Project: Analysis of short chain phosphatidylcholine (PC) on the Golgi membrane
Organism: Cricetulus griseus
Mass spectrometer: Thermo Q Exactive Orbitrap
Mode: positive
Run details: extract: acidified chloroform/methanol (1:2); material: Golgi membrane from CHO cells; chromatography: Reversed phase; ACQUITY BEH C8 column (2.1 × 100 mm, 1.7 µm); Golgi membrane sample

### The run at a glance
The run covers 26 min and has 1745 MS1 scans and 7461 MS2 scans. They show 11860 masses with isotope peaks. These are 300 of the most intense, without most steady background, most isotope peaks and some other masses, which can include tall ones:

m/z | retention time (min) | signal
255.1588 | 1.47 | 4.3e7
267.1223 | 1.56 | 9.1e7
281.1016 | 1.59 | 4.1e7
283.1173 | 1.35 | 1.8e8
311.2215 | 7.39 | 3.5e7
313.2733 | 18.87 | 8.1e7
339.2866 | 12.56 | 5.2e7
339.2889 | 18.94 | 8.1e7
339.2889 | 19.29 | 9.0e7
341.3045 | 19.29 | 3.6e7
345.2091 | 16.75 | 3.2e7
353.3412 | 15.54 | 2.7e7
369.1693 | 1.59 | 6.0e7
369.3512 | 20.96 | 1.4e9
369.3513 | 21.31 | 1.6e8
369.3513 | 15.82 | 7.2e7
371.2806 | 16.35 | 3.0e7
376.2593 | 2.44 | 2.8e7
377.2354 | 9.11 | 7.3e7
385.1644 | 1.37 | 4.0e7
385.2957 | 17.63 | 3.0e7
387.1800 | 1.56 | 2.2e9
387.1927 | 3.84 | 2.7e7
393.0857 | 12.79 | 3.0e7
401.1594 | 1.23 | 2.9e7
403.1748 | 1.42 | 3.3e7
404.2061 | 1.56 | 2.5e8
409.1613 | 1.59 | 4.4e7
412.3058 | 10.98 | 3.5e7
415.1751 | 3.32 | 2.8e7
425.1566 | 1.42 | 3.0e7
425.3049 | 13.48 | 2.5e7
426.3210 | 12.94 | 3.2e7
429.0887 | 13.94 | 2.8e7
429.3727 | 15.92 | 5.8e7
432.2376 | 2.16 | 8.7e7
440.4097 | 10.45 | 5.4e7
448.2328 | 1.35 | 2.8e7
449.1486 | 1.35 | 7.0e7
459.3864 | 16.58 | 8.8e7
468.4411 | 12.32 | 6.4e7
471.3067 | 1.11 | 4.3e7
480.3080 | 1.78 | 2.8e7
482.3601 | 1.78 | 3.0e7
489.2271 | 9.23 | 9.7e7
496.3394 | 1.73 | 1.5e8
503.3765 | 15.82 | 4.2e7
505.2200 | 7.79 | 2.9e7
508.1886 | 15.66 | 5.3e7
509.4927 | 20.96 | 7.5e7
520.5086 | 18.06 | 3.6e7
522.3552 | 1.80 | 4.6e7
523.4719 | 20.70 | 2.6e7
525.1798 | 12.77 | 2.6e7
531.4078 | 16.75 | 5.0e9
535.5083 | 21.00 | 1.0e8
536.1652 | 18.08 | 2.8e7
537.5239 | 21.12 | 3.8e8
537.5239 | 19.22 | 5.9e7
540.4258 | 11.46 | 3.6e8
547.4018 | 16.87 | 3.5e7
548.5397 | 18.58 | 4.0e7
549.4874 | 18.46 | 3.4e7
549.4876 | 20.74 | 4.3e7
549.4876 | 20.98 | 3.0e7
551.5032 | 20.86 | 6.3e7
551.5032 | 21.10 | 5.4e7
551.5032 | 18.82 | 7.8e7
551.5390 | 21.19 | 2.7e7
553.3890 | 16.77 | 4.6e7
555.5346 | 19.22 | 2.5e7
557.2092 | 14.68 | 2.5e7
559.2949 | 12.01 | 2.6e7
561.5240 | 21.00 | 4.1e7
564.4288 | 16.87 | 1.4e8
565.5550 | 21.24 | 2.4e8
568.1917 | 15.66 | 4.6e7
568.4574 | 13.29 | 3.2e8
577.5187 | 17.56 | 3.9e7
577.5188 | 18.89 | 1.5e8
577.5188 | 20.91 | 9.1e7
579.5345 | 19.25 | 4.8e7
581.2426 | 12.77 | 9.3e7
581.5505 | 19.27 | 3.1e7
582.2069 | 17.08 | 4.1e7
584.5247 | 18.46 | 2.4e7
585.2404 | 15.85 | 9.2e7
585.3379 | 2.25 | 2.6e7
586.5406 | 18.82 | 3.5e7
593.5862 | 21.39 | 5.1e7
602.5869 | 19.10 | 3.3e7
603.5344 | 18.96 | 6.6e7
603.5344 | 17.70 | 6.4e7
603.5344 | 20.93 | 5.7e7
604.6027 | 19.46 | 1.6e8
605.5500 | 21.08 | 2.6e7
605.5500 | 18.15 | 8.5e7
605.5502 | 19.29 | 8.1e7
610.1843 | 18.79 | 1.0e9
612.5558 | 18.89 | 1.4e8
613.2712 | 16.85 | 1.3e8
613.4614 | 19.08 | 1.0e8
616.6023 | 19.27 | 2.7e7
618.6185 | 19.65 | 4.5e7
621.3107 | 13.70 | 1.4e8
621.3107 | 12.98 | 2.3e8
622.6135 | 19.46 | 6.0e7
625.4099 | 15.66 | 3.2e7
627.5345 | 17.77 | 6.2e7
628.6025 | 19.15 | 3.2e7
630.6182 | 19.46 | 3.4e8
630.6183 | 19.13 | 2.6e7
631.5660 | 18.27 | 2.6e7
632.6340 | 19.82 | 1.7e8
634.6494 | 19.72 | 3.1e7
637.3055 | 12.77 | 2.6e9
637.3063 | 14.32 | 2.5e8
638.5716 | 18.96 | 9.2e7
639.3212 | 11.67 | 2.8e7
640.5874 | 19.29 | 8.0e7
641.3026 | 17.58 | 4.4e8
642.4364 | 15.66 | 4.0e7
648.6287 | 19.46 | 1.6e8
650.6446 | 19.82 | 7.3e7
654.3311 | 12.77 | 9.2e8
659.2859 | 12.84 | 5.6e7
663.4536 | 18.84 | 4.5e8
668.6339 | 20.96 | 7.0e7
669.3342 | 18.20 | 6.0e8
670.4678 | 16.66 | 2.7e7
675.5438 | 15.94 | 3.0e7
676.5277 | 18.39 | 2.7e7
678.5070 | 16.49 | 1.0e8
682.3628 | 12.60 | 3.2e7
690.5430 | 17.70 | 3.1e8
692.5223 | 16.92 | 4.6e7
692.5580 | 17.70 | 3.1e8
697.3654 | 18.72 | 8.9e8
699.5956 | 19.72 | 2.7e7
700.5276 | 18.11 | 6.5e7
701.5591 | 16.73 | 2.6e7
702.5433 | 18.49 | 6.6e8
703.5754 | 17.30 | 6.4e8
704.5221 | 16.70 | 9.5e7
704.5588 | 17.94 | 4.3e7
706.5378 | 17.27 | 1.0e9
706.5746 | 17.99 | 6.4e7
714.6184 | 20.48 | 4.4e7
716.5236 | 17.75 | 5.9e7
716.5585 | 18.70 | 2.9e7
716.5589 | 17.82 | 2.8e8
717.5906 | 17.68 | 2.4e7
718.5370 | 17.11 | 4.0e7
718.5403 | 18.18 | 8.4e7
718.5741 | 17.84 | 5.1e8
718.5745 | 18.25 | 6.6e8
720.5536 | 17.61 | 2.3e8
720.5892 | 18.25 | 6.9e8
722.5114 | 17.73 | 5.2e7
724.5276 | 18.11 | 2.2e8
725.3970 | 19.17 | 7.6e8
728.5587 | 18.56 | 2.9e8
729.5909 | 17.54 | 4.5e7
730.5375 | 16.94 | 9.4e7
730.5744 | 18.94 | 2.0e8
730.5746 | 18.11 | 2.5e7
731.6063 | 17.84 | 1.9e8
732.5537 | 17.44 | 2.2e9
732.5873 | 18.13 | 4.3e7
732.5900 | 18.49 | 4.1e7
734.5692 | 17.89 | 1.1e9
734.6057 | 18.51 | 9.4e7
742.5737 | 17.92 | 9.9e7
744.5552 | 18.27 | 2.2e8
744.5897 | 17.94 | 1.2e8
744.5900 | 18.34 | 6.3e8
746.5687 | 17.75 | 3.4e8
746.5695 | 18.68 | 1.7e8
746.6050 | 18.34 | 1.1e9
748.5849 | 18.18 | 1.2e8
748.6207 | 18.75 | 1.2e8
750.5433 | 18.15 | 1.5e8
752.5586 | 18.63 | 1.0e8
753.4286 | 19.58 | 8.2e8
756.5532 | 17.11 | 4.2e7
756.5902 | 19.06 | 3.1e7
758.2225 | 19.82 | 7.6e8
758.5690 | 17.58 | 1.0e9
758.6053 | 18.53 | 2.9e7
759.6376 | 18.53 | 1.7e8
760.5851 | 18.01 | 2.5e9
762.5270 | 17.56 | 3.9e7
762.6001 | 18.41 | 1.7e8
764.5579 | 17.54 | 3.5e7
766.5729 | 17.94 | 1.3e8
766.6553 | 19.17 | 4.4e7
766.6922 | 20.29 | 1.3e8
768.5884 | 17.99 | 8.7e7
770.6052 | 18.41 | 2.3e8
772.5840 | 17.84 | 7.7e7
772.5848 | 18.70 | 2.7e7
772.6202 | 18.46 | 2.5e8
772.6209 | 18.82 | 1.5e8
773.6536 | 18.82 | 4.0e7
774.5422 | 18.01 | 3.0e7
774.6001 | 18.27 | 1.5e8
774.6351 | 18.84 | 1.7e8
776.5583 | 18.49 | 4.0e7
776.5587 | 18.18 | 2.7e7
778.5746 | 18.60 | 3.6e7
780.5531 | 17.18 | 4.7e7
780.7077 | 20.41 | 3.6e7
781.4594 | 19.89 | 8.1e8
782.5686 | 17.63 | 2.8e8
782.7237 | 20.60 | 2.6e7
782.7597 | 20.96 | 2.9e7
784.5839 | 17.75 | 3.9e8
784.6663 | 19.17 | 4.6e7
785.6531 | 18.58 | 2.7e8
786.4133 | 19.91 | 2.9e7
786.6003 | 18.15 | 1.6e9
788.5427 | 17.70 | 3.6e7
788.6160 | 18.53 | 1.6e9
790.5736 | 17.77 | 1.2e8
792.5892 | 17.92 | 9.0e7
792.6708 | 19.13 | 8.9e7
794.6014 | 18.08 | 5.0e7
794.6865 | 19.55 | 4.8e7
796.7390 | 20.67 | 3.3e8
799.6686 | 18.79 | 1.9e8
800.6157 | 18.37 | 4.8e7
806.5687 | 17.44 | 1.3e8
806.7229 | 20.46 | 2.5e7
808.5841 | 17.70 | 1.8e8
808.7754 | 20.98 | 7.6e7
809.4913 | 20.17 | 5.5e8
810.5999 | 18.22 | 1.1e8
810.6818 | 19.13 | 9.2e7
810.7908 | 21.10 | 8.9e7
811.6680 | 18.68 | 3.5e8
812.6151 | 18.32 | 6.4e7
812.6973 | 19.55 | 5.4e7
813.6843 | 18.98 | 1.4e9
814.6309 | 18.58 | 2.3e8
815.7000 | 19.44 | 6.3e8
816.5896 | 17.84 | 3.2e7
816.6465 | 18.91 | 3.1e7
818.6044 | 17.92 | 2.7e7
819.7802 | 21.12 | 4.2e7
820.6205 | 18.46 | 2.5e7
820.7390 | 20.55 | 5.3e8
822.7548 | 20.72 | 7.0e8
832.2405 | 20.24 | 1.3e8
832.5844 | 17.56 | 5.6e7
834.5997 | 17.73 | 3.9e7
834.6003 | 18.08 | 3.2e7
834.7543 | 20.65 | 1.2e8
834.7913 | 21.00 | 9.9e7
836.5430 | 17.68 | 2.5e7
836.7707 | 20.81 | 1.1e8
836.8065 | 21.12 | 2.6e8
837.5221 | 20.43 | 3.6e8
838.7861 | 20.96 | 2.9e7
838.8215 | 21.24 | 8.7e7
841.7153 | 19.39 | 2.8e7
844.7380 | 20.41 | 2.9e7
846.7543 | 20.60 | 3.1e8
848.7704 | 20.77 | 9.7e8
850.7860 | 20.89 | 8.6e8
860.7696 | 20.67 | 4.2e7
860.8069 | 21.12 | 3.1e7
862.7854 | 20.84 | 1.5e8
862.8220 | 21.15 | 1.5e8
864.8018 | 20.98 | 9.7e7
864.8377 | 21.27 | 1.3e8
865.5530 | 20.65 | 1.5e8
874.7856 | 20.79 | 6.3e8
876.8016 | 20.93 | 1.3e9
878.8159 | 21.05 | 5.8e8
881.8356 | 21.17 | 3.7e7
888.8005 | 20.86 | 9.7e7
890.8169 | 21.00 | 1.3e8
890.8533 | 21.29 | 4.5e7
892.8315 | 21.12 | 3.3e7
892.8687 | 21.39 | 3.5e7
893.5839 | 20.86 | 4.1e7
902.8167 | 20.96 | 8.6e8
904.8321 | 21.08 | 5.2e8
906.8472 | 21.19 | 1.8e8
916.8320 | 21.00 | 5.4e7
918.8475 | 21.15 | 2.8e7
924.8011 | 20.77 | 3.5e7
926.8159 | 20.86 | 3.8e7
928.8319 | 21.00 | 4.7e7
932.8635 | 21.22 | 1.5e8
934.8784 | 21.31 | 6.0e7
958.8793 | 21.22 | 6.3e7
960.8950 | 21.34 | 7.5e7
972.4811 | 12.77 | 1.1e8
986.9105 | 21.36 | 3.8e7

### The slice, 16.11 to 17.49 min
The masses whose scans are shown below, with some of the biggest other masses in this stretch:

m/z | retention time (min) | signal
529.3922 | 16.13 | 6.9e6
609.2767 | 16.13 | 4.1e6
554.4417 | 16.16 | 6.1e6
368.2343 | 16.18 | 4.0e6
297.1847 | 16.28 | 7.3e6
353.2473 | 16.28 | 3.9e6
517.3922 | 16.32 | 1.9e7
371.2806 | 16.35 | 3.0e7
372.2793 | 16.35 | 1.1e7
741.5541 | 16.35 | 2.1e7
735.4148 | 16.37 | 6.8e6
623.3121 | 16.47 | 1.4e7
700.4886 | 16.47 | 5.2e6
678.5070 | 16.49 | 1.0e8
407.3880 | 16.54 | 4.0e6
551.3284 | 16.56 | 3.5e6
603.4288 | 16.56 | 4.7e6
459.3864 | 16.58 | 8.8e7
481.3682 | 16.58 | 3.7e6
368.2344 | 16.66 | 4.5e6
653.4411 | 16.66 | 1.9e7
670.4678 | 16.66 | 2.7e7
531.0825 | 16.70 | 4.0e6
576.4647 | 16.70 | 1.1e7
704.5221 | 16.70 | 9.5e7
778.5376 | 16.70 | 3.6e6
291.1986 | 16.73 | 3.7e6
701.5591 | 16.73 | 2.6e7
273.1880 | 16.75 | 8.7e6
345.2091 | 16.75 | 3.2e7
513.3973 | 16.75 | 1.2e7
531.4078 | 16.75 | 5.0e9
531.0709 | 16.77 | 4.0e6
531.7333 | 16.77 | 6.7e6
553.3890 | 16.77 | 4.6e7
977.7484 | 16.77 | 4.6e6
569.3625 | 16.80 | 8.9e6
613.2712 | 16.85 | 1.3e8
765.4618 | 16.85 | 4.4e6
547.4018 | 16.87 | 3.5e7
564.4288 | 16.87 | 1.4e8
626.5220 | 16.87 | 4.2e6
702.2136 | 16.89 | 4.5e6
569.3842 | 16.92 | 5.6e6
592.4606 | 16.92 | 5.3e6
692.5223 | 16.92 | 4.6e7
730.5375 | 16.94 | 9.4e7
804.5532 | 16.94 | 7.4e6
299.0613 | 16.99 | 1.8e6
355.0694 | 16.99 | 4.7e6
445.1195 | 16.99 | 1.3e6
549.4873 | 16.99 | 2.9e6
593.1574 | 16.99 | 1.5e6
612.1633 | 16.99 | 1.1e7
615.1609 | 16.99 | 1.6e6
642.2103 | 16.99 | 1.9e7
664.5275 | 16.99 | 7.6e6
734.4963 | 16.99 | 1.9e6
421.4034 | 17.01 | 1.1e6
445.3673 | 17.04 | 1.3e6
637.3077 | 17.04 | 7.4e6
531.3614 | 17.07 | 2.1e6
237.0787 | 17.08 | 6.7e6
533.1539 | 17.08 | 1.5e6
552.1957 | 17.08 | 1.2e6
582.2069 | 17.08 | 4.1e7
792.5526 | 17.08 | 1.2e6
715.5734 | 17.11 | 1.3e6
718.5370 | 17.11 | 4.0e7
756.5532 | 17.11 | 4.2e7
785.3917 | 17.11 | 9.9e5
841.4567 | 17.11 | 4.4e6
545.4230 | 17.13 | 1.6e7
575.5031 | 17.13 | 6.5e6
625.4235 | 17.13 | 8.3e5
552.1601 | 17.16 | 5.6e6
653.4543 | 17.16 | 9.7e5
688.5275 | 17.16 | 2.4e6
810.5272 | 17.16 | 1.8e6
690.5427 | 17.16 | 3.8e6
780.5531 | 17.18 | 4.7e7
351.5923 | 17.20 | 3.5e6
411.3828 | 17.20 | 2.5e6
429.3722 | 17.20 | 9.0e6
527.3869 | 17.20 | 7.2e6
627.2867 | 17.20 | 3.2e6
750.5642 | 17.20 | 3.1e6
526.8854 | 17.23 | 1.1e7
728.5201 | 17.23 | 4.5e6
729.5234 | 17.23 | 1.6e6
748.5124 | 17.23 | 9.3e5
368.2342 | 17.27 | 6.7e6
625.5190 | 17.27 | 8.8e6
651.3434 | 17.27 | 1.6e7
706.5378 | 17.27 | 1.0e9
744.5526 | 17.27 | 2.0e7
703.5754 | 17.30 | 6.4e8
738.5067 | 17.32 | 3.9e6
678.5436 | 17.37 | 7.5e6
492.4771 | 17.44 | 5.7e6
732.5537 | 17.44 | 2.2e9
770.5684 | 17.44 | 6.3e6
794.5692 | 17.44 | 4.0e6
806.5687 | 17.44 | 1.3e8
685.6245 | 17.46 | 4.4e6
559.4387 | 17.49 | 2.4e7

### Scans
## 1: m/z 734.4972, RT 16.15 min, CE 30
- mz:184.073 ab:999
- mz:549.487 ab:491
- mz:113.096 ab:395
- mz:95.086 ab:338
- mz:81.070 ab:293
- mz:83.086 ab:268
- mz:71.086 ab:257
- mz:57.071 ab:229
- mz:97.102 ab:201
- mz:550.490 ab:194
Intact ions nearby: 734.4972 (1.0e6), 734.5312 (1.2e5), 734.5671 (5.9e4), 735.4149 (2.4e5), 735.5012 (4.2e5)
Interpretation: Lipid: PS 32:1 (C38H72NO10P, [M+H]+). Sum composition; the individual chains are not resolved.
Annotated peaks:
- m/z 549.487 C35H65O4+
- m/z 113.096 C7H13O+
- m/z 97.102 C7H13+
- m/z 95.086 C7H11+
- m/z 83.086 C6H11+
- m/z 81.070 C6H9+
- m/z 71.086 C5H11+
- m/z 57.071 C4H9+

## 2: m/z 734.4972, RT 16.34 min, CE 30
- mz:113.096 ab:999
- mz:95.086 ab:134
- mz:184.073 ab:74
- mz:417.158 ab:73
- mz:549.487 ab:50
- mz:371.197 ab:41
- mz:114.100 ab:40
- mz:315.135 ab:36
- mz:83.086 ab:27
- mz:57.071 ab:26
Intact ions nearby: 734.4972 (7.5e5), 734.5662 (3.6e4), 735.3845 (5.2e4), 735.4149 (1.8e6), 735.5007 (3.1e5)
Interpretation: The ion is C38H73NO10P+.
Annotated peaks:
- m/z 184.073 C5H15NO4P+
- m/z 113.096 C7H13O+
- m/z 95.086 C7H11+

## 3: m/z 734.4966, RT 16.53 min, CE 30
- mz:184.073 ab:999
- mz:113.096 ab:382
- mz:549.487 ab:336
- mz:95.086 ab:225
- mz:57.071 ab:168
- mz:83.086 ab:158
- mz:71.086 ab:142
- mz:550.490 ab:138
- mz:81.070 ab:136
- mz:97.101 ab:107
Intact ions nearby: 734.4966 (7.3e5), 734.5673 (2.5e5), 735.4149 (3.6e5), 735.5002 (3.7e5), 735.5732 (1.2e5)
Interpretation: phosphatidylserine; PS 32:1; C38H72NO10P; [M+H]+.
Annotated peaks:
- m/z 549.487 C35H65O4+
- m/z 113.096 C7H13O+
- m/z 97.101 C7H13+
- m/z 95.086 C7H11+
- m/z 83.086 C6H11+
- m/z 81.070 C6H9+
- m/z 71.086 C5H11+
- m/z 57.071 C4H9+

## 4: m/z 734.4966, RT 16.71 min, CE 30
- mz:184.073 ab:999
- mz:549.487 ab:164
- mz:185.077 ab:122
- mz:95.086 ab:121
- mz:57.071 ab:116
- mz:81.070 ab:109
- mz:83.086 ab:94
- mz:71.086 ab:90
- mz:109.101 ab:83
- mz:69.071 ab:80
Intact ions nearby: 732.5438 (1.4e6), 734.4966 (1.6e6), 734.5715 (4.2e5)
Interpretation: Likely formula C38H72NO10P ([M+H]+, ion C38H73NO10P+).
Annotated peaks:
- m/z 549.487 C35H65O4+
- m/z 184.073 C5H15NO4P+
- m/z 109.101 C8H13+
- m/z 95.086 C7H11+
- m/z 83.086 C6H11+
- m/z 81.070 C6H9+
- m/z 71.086 C5H11+
- m/z 69.071 C5H9+
- m/z 57.071 C4H9+

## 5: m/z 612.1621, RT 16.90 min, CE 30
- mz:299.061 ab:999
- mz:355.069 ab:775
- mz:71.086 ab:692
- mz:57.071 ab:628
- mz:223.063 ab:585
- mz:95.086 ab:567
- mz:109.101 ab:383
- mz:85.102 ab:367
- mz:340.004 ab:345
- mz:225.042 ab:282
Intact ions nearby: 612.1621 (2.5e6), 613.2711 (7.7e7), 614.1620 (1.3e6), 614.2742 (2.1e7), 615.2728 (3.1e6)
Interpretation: Reads as siloxane background ion. This scan alone may not settle the call.

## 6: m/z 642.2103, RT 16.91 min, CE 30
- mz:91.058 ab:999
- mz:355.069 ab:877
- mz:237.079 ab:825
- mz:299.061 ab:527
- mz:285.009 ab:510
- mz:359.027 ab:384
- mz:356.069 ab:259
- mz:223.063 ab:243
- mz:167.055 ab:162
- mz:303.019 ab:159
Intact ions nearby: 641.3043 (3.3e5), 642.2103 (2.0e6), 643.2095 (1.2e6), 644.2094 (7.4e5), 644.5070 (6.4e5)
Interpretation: Reads as siloxane background ion.

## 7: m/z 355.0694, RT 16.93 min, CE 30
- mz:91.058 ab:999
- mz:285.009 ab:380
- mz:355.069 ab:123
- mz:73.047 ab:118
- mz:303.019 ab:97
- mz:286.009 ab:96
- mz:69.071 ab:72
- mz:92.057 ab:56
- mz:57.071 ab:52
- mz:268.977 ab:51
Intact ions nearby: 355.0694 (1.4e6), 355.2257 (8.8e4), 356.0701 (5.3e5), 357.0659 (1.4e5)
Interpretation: Reads as siloxane background ion.

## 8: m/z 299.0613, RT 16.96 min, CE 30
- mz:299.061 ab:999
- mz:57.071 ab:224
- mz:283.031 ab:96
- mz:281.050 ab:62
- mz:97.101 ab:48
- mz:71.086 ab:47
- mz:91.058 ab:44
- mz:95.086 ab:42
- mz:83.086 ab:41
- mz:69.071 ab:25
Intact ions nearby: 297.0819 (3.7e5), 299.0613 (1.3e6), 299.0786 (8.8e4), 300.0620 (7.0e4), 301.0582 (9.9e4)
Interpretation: Small ions: 97.101 C7H13+, 95.086 C7H11+, 83.086 C6H11+, 71.086 C5H11+, 69.071 C5H9+. No formula scored well. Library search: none.

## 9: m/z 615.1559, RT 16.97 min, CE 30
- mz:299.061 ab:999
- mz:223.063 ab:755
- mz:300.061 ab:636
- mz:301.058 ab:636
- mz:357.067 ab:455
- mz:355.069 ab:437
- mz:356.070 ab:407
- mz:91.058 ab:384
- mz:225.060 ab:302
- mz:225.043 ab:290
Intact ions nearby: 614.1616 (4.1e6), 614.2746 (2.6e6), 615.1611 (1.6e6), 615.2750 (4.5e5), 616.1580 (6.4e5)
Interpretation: No formula scored well. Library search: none.

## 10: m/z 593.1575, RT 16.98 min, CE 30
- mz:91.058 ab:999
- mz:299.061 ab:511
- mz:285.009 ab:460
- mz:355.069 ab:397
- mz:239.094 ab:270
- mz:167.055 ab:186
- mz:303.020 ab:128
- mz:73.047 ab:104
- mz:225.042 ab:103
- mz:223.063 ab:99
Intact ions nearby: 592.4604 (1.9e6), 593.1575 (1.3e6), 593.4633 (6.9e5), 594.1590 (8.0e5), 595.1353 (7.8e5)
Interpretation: Reads as siloxane background ion. The spectrum may be mixed.

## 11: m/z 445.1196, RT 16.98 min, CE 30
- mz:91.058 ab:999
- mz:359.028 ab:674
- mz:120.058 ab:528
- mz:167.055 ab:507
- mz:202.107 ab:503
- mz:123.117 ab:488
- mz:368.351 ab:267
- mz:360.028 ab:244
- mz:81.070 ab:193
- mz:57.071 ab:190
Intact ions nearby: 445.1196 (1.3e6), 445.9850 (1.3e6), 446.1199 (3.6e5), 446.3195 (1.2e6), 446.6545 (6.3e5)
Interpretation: [M+K]+ of C20H26N2O5S; a weak lead is alacepril, CC(=O)SCC(C)C(=O)N1CCCC1C(=O)NC(Cc1ccccc1)C(=O)O or something close to it. Likely class: Carboxylic acids and derivatives.
Annotated peaks:
- m/z 202.107 C9H16NO4+
- m/z 120.058 C8H8O+•
- m/z 91.058 C4H11S+
- m/z 81.070 C6H9+
- m/z 57.071 C4H9+

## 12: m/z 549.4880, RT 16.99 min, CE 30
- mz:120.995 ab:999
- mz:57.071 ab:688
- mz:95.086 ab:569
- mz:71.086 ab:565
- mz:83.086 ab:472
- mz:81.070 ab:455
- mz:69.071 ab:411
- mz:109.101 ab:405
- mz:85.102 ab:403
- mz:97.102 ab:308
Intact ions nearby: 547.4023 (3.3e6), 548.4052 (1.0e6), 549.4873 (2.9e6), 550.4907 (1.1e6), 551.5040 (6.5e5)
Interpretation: The ion is C35H65O4+. Likely class: Glycerolipids.
Annotated peaks:
- m/z 109.101 C8H13+
- m/z 97.102 C7H13+
- m/z 95.086 C7H11+
- m/z 85.102 C6H13+
- m/z 83.086 C6H11+
- m/z 81.070 C6H9+
- m/z 71.086 C5H11+
- m/z 69.071 C5H9+
- m/z 57.071 C4H9+

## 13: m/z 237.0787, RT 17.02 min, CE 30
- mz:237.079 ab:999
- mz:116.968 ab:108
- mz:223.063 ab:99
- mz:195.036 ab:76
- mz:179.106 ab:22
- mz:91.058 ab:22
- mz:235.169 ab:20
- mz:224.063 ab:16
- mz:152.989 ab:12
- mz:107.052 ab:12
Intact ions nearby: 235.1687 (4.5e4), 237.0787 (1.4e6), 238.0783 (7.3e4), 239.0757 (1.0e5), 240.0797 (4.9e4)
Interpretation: No formula scored well. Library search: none.

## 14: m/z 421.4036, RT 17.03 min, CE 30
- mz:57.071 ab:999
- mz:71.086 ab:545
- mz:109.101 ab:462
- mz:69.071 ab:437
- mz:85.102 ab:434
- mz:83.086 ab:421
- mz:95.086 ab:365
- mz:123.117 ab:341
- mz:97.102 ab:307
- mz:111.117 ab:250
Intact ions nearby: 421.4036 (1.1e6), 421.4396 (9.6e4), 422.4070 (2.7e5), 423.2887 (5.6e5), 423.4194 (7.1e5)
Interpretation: Small ions: 111.117 C8H15+, 109.101 C8H13+, 97.102 C7H13+, 95.086 C7H11+, 85.102 C6H13+, 83.086 C6H11+, 71.086 C5H11+, 69.071 C5H9+. No formula scored well. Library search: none.

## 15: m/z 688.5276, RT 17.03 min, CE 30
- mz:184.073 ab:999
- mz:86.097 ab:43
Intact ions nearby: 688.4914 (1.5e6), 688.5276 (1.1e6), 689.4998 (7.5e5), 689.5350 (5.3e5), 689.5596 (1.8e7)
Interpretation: Likely formula C38H74NO7P ([M+H]+, ion C38H75NO7P+). Likely class: Glycerophospholipids.
Annotated peaks:
- m/z 184.073 C5H15NO4P+
- m/z 86.097 C5H12N+

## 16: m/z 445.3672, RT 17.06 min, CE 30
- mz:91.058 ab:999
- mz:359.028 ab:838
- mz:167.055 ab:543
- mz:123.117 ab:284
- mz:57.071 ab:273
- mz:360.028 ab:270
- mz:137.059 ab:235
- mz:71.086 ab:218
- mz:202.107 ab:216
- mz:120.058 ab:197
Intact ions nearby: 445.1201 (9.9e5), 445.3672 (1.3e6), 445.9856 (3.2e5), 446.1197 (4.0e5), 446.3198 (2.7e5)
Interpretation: Best ion formula, uncertain: C29H49O3+. Some main peaks are unassigned, so the spectrum may be mixed. The spectrum may be mixed.

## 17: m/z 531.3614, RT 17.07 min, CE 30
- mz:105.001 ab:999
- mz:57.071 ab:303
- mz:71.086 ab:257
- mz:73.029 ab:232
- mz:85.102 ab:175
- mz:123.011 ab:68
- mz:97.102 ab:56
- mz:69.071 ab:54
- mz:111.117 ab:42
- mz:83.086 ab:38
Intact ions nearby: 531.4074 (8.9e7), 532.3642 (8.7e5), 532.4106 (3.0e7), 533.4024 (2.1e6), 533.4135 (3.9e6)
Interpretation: Small ions: 97.102 C7H13+, 85.102 C6H13+, 73.029 C3H5O2+, 71.086 C5H11+, 69.071 C5H9+. No formula scored well. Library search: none. The spectrum may be mixed.

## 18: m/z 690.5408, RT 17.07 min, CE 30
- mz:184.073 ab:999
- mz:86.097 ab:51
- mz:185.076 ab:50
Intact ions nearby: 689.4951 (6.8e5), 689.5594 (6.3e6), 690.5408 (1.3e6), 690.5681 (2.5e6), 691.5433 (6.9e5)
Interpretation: The ion is C38H77NO7P+.
Annotated peaks:
- m/z 184.073 C5H15NO4P+
- m/z 86.097 C5H12N+

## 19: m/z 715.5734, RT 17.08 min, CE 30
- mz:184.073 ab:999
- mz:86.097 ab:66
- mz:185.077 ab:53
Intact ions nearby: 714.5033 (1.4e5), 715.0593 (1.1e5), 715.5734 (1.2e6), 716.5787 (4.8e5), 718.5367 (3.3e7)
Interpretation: Level 3: SM 35:2;O2 | C40H79N2O6P | [M+H]+.
Annotated peaks:
- m/z 184.073 C5H15NO4P+
- m/z 86.097 C5H12N+

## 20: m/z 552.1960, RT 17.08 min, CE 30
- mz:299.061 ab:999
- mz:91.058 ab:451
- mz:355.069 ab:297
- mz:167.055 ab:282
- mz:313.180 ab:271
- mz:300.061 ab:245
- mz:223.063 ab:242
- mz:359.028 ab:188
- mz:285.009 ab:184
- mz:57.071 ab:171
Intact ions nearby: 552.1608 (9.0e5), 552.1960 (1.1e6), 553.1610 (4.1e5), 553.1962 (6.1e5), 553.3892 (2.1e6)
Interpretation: No formula scored well. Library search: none. The spectrum may be mixed.

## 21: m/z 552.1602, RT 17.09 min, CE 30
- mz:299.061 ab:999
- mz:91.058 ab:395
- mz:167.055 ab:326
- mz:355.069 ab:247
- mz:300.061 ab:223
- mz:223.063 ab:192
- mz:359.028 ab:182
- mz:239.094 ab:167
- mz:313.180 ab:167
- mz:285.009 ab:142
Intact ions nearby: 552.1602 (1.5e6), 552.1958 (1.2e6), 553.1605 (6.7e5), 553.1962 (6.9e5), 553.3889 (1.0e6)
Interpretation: No formula scored well. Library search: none. The spectrum may be mixed.

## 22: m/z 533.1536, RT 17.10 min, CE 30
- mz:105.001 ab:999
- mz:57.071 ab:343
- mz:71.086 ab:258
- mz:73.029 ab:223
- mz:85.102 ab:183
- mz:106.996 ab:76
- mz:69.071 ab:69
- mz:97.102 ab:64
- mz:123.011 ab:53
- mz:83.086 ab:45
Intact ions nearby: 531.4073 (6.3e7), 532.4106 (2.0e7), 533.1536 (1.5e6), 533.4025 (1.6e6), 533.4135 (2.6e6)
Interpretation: Small ions: 97.102 C7H13+, 85.102 C6H13+, 73.029 C3H5O2+, 71.086 C5H11+, 69.071 C5H9+. No formula scored well. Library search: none. The spectrum may be mixed.

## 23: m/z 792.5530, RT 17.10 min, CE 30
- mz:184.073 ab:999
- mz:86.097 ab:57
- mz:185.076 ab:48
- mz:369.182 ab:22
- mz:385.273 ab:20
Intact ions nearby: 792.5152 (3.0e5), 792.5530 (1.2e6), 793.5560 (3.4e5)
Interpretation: The ion is C45H79NO8P+.
Annotated peaks:
- m/z 184.073 C5H15NO4P+
- m/z 86.097 C5H12N+

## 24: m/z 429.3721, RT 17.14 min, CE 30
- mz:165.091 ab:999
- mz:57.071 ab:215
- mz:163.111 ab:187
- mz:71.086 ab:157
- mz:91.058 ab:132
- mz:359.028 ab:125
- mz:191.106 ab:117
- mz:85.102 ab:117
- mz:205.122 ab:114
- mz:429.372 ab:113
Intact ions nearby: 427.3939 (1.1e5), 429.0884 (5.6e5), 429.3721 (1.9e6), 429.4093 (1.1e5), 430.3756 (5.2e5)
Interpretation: The ion is C29H49O2+.
Annotated peaks:
- m/z 429.372 C29H49O2+ precursor
- m/z 205.122 C13H17O2+
- m/z 191.106 C12H15O2+
- m/z 165.091 C10H13O2+
- m/z 163.111 C11H15O+
- m/z 85.102 C6H13+
- m/z 71.086 C5H11+
- m/z 57.071 C4H9+
Ranked candidates:
- Cc1c(C)c2c(c(C)c1O)C=CC(C)(CCCC(C)CCCC(C)CCCC(C)C)O2 as [M+H]+ 0.12
- Tocopherylquinone, CC1=C(C)C(=O)C(CCC(C)(O)CCCC(C)CCCC(C)CCCC(C)C)=C(C)C1=O as [M+H-H2O]+ 0.09
- Cc1c(C)c2c(c(C)c1O)CCC(C)(CCCC(C)CCCC(C)CCCC(C)(C)O)O2 as [M+H-H2O]+ 0.04
- 13-hydroxy-alpha-tocopherol, Cc1c(C)c2c(c(C)c1O)CCC(C)(CCCC(C)CCCC(C)CCCC(C)CO)O2 as [M+H-H2O]+ 0.03
- other 0.72

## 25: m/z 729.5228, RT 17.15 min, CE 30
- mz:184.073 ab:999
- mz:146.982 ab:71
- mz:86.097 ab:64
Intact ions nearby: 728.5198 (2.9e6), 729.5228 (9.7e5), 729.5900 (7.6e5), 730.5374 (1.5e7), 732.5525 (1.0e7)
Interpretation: Best ion formula, uncertain: C38H76NNaO8P+. The selected precursor is its M+1 isotope peak.

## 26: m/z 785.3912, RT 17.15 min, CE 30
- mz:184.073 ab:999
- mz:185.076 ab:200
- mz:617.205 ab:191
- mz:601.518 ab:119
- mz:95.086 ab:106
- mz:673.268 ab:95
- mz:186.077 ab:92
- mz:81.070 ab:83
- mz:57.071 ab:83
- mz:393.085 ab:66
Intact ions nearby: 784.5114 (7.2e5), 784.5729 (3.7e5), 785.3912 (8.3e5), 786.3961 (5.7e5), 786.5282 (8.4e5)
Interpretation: Small ions: 95.086 C7H11+, 81.070 C6H9+. No formula scored well. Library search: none.

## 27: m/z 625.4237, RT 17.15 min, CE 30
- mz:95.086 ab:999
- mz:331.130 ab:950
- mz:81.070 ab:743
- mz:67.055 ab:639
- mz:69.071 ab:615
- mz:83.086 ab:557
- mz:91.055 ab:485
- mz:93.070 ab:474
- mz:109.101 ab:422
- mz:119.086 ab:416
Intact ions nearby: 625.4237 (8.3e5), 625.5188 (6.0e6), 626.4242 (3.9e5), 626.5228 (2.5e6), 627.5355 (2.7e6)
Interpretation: Small ions: 119.086 C9H11+, 109.101 C8H13+, 95.086 C7H11+, 93.070 C7H9+, 91.055 C7H7+, 83.086 C6H11+, 81.070 C6H9+, 69.071 C5H9+, 67.055 C5H7+. Possible markers: 91.055 (benzyl or tropylium). No formula scored well. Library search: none. The spectrum may be mixed.

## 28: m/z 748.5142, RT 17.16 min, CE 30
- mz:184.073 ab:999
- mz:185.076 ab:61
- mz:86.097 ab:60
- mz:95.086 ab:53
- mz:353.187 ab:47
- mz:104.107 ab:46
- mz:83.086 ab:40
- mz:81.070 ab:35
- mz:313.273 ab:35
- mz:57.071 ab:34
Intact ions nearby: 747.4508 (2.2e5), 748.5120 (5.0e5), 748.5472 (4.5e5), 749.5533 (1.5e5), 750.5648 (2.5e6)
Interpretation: Best ion formula, uncertain: C39H75NO10P+.
Annotated peaks:
- m/z 184.073 C5H15NO4P+
- m/z 104.107 C5H14NO+
- m/z 95.086 C7H11+
- m/z 86.097 C5H12N+
- m/z 83.086 C6H11+

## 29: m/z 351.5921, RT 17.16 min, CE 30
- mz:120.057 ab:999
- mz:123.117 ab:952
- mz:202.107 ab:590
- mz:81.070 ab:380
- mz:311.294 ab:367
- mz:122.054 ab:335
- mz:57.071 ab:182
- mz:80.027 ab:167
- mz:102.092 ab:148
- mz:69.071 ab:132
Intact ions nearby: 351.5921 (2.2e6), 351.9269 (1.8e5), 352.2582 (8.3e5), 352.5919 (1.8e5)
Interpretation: Small ions: 102.092 C5H12NO+, 81.070 C6H9+, 69.071 C5H9+. No formula scored well. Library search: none.

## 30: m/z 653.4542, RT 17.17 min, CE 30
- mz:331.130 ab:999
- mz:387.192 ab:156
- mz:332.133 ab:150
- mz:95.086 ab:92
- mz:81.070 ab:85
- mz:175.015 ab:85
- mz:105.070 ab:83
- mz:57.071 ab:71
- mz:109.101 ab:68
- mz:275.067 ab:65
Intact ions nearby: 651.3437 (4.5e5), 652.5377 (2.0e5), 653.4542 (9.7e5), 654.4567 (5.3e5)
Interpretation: Small ions: 109.101 C8H13+, 105.070 C8H9+, 95.086 C7H11+, 81.070 C6H9+. No formula scored well. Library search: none.

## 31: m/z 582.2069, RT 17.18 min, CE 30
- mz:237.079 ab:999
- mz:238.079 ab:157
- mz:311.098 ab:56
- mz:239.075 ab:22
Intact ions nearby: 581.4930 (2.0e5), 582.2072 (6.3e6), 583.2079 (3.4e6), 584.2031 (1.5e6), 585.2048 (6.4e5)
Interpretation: No formula scored well. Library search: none.

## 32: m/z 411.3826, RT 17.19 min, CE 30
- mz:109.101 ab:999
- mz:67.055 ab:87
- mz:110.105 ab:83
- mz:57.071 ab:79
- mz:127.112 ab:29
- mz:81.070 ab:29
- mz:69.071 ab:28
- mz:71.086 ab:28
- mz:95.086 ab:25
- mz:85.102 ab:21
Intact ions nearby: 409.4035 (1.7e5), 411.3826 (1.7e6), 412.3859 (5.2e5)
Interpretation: The ion is C26H51O3+.
Annotated peaks:
- m/z 109.101 C8H13+
- m/z 67.055 C5H7+
- m/z 57.071 C4H9+

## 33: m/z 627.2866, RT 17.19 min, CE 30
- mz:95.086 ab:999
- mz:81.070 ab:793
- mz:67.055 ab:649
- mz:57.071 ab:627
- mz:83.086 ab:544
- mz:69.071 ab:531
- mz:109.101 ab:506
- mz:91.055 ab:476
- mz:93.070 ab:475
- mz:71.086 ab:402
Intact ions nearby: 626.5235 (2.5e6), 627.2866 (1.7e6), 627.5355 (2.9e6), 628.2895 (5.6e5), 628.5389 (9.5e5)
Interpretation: Tentative formulas, best first: C27H47O16+, score 0.59. If right, neutral C27H46O16, [M+H]+. If C27H47O16+: peaks explained: 109.101 C8H13+, 95.086 C7H11+, 93.070 C7H9+, 91.055 C7H7+, 83.086 C6H11+, 81.070 C6H9+, 71.086 C5H11+, 69.071 C5H9+, 67.055 C5H7+, 57.071 C4H9+. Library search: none. The spectrum may be mixed.

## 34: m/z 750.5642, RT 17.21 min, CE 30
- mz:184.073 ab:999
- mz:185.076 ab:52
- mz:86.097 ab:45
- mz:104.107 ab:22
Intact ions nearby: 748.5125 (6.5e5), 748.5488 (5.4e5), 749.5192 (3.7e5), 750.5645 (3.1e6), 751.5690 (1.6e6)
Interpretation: The ion is C40H81NO9P+.
Annotated peaks:
- m/z 184.073 C5H15NO4P+
- m/z 86.097 C5H12N+

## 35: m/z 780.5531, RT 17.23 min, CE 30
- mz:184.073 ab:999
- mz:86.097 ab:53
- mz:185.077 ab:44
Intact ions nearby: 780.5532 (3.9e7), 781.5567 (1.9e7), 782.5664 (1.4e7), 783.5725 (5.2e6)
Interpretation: Lipid: PC 36:5 (C44H78NO8P, [M+H]+).
Annotated peaks:
- m/z 184.073 C5H15NO4P+
- m/z 86.097 C5H12N+

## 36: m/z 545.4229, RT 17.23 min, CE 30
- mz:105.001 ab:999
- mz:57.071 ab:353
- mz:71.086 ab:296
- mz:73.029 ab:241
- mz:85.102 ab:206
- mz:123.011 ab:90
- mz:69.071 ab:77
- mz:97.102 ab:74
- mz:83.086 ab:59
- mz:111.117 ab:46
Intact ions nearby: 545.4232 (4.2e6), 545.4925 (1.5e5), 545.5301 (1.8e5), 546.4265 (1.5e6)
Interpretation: The ion is C31H61O5S+.
Annotated peaks:
- m/z 123.011 C3H7O3S+
- m/z 111.117 C8H15+
- m/z 105.001 C3H5O2S+
- m/z 97.102 C7H13+
- m/z 85.102 C6H13+
- m/z 83.086 C6H11+
- m/z 73.029 C3H5O2+
- m/z 71.086 C5H11+
- m/z 69.071 C5H9+
- m/z 57.071 C4H9+

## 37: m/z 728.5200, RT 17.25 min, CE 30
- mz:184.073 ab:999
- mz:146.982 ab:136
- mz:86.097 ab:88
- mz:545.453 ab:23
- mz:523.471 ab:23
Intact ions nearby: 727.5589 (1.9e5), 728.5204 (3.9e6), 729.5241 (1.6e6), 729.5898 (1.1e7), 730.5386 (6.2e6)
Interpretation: Best ion formula, uncertain: C38H76NNaO8P+.
Annotated peaks:
- m/z 146.982 C2H5NaO4P+
- m/z 86.097 C5H12N+

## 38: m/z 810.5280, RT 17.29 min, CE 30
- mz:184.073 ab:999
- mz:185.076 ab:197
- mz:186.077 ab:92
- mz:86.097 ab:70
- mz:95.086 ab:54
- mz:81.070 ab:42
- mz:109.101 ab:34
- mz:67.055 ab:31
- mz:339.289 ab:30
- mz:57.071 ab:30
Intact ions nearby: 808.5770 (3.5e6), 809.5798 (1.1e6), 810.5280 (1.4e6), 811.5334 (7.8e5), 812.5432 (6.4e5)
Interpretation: The ion is C44H77NO10P+.
Annotated peaks:
- m/z 184.073 C5H15NO4P+
- m/z 95.086 C7H11+
- m/z 86.097 C5H12N+
- m/z 81.070 C6H9+
Ranked candidates:
- CCCCCCCCCCCCCCCC(=O)OCC(COP(=O)([O-])OCC[N+](C)(C)C)OC(=O)CCCC=CCC1C=CC(=O)C1=CC1OC1CCCCC as [M+H]+ 0.10
- CCCCCC(=O)C=CC=CCCCCCCCC(=O)OCC(COP(=O)(O)OCC[N+](C)(C)C)OC(=O)CCCCCCCCc1oc(CCC)c(C)c1C as [M+H]+ 0.09
- CCC=CCC(O)C=CC=CCCCCCCCC(=O)OC(COC(=O)CCCCCCCCc1oc(CCC)c(C)c1C)COP(=O)(O)OCC[N+](C)(C)C as [M+H]+ 0.07
- CCC=CCC=CC=CC(O)CCCCCCCC(=O)OC(COC(=O)CCCCCCCCc1oc(CCC)c(C)c1C)COP(=O)(O)OCC[N+](C)(C)C as [M+H]+ 0.07
- CCCCCC=CC=CC(=O)CCCCCCCC(=O)OCC(COP(=O)(O)OCC[N+](C)(C)C)OC(=O)CCCCCCCCc1oc(CCC)c(C)c1C as [M+H]+ 0.07
- other 0.60

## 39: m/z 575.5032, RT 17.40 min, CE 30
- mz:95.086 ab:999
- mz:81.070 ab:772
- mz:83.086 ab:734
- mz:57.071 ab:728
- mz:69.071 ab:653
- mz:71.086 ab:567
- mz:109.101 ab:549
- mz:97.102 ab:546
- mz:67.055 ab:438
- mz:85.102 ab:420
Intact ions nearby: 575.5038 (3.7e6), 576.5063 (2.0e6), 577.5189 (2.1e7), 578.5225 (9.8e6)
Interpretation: Likely formula C37H68O5 ([M+H-H2O]+, ion C37H67O4+).
Annotated peaks:
- m/z 109.101 C8H13+
- m/z 97.102 C7H13+
- m/z 95.086 C7H11+
- m/z 85.102 C6H13+
- m/z 83.086 C6H11+
- m/z 81.070 C6H9+
- m/z 71.086 C5H11+
- m/z 69.071 C5H9+
- m/z 67.055 C5H7+
- m/z 57.071 C4H9+

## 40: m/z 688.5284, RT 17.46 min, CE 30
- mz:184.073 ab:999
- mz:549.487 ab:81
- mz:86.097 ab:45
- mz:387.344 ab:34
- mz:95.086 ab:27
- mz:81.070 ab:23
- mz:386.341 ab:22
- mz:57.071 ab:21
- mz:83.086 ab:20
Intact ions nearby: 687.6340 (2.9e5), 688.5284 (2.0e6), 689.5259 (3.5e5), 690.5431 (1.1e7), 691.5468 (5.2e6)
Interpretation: Lipid: PC O-30:2 (C38H74NO7P, [M+H]+).
Annotated peaks:
- m/z 549.487 C35H65O4+
- m/z 184.073 C5H15NO4P+
- m/z 86.097 C5H12N+

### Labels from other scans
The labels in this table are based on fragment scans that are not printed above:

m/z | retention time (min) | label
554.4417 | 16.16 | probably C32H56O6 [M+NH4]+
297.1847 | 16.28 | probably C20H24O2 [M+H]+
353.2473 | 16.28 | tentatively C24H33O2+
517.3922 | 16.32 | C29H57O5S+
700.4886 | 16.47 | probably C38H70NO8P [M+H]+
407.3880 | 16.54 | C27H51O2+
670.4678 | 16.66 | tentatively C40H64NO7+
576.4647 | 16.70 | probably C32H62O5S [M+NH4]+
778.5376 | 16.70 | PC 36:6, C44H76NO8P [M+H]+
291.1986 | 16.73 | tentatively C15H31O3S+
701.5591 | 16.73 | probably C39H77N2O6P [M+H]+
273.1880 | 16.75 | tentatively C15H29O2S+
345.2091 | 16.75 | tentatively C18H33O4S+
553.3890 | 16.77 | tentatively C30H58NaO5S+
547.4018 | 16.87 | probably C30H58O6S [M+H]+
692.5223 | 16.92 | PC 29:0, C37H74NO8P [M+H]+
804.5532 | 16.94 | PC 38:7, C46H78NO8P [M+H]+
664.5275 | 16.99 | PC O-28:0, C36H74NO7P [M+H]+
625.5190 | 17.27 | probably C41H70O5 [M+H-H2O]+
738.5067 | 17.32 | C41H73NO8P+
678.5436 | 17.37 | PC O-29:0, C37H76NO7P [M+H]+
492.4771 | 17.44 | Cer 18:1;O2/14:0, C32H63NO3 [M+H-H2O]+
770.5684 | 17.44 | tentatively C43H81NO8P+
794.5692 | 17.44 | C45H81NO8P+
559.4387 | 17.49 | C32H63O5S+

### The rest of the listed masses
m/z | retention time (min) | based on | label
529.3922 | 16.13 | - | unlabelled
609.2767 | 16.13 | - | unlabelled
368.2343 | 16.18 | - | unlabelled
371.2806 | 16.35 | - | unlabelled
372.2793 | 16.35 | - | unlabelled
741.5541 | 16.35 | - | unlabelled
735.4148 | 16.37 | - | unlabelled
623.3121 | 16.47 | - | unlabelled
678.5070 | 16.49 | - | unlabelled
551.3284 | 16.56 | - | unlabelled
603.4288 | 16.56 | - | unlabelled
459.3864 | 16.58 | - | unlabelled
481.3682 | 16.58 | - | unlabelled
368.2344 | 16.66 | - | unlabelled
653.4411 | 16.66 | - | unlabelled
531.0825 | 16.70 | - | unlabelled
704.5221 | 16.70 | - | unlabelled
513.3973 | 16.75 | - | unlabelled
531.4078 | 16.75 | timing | probably [M+H]+ of the molecule that gives 553.3890 (tentatively C30H58O5S)
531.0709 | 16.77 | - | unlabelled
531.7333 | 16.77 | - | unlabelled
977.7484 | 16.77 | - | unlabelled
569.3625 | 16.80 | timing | probably [M+K]+ of the molecule that gives 553.3890 (tentatively C30H58O5S)
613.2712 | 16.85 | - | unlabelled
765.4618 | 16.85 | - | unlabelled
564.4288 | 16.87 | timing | probably [M+NH4]+ of the molecule that gives 547.4018 (C30H58O6S)
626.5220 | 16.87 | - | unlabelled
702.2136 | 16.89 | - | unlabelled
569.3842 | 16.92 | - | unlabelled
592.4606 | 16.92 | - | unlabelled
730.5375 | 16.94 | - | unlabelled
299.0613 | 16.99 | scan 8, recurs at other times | unlabelled (perhaps background, or a peak's tail)
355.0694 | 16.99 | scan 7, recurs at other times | probably a siloxane background ion (perhaps background, or a peak's tail)
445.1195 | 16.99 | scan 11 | tentatively alacepril or an isomer, C20H26N2O5S [M+K]+
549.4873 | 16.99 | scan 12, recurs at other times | C35H65O4+ (perhaps background, or a peak's tail)
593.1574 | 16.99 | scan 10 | probably a siloxane background ion
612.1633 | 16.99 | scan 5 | probably a siloxane background ion
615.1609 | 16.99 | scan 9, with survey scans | probably an isotope peak of 612.1633
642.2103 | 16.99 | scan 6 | probably a siloxane background ion
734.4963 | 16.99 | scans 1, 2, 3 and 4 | PS 32:1, C38H72NO10P [M+H]+
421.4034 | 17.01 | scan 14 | unlabelled
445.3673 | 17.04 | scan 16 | tentatively C29H49O3+ (the spectrum may be mixed)
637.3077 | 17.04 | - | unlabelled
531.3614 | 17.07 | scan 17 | unlabelled
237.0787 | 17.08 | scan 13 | unlabelled
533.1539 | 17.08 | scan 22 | unlabelled
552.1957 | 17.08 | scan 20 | unlabelled
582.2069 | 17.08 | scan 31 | unlabelled
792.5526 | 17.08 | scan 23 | C45H79NO8P+
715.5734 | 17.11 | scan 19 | SM 35:2;O2, C40H79N2O6P [M+H]+
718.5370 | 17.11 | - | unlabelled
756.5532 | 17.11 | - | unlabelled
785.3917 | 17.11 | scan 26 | unlabelled
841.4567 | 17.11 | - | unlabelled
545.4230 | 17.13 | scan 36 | C31H61O5S+
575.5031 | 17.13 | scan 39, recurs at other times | probably C37H68O5 [M+H-H2O]+ (perhaps background, or a peak's tail)
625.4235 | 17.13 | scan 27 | unlabelled
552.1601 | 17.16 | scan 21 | unlabelled
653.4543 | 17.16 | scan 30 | unlabelled
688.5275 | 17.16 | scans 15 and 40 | PC O-30:2, C38H74NO7P [M+H]+
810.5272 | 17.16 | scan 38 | C44H77NO10P+
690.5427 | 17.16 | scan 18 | C38H77NO7P+
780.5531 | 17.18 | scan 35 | PC 36:5, C44H78NO8P [M+H]+
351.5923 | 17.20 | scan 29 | unlabelled
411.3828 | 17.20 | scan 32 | C26H51O3+
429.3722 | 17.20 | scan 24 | C29H49O2+
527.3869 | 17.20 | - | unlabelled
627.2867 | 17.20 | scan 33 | unlabelled
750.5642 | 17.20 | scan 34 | C40H81NO9P+
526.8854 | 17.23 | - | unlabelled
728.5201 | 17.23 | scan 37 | tentatively C38H76NNaO8P+
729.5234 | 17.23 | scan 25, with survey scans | probably an isotope peak of 728.5201
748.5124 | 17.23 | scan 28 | tentatively C39H75NO10P+
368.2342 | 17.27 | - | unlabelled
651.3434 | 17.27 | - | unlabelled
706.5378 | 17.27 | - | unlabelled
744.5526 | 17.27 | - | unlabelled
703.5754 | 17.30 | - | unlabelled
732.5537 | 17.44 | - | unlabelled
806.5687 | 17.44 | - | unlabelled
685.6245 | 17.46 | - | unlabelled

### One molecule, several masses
- At 16.77 min, 3 masses probably come from one molecule, C30H58O5S: 553.3890 [M+Na]+, 531.4078 [M+H]+ and 569.3625 [M+K]+.
- At 16.87 min, 2 masses probably come from one molecule, C30H58O6S: 547.4018 [M+H]+ and 564.4288 [M+NH4]+.